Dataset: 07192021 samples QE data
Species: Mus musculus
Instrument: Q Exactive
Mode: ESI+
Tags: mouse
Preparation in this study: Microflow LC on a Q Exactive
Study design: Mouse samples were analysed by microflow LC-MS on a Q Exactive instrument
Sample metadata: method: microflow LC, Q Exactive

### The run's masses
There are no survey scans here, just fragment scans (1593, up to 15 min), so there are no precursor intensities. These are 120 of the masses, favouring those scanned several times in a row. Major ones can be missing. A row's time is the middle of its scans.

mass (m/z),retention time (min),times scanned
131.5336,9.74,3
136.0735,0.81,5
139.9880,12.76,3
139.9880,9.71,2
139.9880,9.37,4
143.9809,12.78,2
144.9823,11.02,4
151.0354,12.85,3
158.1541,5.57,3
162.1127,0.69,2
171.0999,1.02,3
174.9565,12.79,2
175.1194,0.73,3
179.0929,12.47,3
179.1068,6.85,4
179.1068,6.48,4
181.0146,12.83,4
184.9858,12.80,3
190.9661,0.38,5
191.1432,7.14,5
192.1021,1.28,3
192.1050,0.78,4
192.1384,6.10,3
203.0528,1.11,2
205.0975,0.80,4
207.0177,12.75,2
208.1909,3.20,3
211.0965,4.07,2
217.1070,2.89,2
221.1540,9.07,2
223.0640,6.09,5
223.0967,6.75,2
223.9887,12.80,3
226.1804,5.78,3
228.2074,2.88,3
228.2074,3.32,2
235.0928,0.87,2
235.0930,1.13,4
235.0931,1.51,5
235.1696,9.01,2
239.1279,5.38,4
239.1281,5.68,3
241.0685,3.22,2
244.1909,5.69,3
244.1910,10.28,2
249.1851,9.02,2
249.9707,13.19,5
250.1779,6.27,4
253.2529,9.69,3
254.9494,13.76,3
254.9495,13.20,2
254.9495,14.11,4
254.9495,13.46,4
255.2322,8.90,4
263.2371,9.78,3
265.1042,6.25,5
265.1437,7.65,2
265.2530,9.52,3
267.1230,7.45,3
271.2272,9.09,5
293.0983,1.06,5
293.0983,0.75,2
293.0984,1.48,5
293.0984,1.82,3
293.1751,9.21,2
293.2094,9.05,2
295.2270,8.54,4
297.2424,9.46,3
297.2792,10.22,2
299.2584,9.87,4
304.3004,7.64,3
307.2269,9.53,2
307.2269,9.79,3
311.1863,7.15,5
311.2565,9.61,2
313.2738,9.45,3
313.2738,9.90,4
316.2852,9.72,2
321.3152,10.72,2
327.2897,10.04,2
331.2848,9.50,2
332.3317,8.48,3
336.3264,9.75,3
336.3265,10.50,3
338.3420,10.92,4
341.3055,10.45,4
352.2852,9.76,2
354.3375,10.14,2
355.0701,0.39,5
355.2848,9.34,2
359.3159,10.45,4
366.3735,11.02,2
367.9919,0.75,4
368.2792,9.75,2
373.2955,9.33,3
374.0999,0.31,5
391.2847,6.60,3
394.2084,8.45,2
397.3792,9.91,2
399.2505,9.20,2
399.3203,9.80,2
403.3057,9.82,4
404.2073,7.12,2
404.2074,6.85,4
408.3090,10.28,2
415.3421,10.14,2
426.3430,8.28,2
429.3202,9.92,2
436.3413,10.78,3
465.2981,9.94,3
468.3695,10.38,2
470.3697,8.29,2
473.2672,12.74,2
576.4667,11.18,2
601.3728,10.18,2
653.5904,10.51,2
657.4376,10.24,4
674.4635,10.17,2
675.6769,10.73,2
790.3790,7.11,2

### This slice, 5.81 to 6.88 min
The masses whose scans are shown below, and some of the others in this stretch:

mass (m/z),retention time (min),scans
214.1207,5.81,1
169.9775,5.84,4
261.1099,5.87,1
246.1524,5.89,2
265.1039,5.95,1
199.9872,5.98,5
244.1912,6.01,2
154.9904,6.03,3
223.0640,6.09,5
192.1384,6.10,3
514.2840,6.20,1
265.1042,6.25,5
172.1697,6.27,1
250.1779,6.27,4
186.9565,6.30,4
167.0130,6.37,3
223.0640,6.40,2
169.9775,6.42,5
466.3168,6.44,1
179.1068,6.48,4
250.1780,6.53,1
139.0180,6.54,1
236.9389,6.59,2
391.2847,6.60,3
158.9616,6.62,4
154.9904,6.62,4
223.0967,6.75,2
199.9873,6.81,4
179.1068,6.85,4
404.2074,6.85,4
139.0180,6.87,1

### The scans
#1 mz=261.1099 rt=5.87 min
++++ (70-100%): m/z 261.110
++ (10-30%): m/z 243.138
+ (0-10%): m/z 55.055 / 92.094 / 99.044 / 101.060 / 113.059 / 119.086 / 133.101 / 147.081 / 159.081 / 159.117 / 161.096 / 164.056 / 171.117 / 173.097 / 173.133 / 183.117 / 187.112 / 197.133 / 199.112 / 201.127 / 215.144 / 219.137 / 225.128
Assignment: Ion formula C13H18NaO4+; adduct and structure open. Another ion of the same compound would help confirm this.

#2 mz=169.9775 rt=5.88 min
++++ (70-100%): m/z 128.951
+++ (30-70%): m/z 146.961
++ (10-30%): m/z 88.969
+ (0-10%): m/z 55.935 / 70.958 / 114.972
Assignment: Reads as inorganic or metal-containing ion.

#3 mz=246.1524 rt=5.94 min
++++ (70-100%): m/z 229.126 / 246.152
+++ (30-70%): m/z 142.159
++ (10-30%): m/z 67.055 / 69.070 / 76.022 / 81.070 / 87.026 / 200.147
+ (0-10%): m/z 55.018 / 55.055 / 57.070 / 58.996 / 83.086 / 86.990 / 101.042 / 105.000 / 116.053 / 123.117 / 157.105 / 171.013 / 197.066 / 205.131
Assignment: [M+H]+ of C12H23NO2S, probably 2-octyl-1,3-thiazolidine-4-carboxylic acid, CCCCCCCCC1NC(C(=O)O)CS1.
Annotated peaks:
- 246.152 = C12H24NO2S+ precursor
- 229.126 = C12H21O2S+ (NH3 lost)
- 200.147 = C11H22NS+ (CH2O2 lost)
- 157.105 = C9H17S+ (C3H7NO2 lost)
- 142.159 = C9H20N+
- 123.117 = C9H15+
- 116.053 = C5H10NS+
- 105.000 = C3H5O2S+
- 101.042 = C5H9S+
- 87.026 = C4H7S+
- 86.990 = C3H3OS+
- 83.086 = C6H11+
- 81.070 = C6H9+
- 76.022 = C2H6NS+
- 69.070 = C5H9+
- 67.055 = C5H7+
- 58.996 = C2H3S+
- 57.070 = C4H9+
- 55.055 = C4H7+
- 55.018 = C3H3O+
Possible structures for C12H23NO2S [M+H]+ (probability):
- 2-octyl-1,3-thiazolidine-4-carboxylic acid, CCCCCCCCC1NC(C(=O)O)CS1, p=0.70
- other, p=0.30

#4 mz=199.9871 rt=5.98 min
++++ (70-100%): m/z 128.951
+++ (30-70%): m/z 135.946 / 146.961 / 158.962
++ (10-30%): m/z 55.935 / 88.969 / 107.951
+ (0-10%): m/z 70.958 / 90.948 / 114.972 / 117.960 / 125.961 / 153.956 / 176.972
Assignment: Reads as inorganic or metal-containing ion.

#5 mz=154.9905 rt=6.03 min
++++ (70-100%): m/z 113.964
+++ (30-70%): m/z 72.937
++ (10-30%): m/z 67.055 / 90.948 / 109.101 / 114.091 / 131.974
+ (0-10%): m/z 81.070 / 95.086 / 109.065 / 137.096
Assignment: Likely iron adduct ion: FeC4H7N2O+.

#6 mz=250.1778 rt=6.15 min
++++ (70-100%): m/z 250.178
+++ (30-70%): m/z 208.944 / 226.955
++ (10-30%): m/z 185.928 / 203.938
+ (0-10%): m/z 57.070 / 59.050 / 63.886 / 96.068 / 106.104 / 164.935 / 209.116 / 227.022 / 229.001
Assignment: Ion formula C13H25NNaO2+; adduct and structure open. Another ion of the same compound would help confirm this. Much of the strong signal is not assigned to this ion.

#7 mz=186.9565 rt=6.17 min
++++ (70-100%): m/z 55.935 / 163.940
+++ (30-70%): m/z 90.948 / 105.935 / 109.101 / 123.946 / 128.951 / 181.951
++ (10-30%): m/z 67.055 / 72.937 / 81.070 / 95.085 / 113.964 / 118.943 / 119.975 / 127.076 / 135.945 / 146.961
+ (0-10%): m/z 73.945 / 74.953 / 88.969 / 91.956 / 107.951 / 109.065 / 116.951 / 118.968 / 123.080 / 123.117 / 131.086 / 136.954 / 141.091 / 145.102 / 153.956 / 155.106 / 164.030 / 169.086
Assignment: Reads as inorganic or metal-containing ion.

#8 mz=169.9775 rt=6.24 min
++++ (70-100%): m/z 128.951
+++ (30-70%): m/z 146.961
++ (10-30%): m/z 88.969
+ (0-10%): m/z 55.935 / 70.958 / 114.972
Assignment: Reads as inorganic or metal-containing ion.

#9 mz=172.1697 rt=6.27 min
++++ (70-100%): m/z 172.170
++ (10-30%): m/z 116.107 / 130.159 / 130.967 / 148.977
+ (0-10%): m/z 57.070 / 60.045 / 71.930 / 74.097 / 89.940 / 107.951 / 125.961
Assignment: Ion formula C10H22NO+; adduct and structure open.

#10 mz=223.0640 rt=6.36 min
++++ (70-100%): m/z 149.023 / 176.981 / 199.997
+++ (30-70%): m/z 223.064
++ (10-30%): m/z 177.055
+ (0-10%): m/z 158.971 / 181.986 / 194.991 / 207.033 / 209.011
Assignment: Reads as inorganic or metal-containing ion. A better scan would help confirm this.

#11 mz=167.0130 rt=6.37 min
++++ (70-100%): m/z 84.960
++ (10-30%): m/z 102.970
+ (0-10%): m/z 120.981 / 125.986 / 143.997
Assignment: Reads as inorganic or metal-containing ion.

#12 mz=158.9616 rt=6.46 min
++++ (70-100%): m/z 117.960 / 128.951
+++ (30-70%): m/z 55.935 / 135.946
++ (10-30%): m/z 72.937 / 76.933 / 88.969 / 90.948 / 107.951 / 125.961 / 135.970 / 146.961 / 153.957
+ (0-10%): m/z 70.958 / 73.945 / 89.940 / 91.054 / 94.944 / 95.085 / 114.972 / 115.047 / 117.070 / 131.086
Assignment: Reads as salt cluster ion.

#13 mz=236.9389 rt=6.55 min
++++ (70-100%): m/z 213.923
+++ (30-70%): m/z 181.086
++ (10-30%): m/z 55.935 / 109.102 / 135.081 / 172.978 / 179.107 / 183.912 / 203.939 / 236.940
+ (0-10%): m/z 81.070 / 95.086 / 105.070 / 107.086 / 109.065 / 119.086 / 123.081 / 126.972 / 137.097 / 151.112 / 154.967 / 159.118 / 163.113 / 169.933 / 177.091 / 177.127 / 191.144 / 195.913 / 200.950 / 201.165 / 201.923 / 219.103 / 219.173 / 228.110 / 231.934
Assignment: Reads as inorganic or metal-containing ion.

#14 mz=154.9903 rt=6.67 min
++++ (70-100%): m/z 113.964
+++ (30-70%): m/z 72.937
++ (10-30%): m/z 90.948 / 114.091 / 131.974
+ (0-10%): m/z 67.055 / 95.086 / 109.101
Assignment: Likely iron adduct ion: FeC4H7N2O+.

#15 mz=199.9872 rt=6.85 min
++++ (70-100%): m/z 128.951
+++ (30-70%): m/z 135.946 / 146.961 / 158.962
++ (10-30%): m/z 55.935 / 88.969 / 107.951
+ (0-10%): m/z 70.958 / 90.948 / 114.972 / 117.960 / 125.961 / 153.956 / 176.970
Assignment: Reads as inorganic or metal-containing ion.

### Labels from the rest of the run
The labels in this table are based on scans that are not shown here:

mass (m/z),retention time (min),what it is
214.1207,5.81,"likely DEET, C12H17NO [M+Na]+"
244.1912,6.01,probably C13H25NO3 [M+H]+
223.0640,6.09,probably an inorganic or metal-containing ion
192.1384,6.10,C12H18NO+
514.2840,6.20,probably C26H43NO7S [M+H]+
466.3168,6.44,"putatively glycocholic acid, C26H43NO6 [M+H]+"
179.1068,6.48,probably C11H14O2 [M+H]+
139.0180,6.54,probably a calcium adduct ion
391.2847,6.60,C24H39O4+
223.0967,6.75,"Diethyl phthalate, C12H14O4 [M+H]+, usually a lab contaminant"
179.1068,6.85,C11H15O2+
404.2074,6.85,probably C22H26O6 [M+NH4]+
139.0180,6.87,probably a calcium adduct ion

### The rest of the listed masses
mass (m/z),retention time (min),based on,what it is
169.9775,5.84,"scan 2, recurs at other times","probably an inorganic or metal-containing ion (perhaps background, or a peak's tail)"
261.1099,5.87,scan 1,probably C13H18NaO4+
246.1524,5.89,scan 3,"likely 2-octyl-1,3-thiazolidine-4-carboxylic acid, C12H23NO2S [M+H]+"
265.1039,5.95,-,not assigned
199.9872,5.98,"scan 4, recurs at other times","probably an inorganic or metal-containing ion (perhaps background, or a peak's tail)"
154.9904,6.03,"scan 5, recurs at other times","probably an iron adduct ion (perhaps background, or a peak's tail)"
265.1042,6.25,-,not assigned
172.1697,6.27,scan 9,probably C10H22NO+
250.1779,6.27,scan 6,probably C13H25NNaO2+ (the spectrum may be mixed)
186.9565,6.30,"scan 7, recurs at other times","probably an inorganic or metal-containing ion (perhaps background, or a peak's tail)"
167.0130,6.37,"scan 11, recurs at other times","probably an inorganic or metal-containing ion (perhaps background, or a peak's tail)"
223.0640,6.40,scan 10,probably an inorganic or metal-containing ion
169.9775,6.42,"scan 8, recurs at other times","probably an inorganic or metal-containing ion (perhaps background, or a peak's tail)"
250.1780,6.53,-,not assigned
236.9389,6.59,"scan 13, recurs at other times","probably an inorganic or metal-containing ion (perhaps background, or a peak's tail)"
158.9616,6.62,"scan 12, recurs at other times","probably a salt cluster ion (perhaps background, or a peak's tail)"
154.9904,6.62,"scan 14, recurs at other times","probably an iron adduct ion (perhaps background, or a peak's tail)"
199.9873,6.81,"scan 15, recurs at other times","probably an inorganic or metal-containing ion (perhaps background, or a peak's tail)"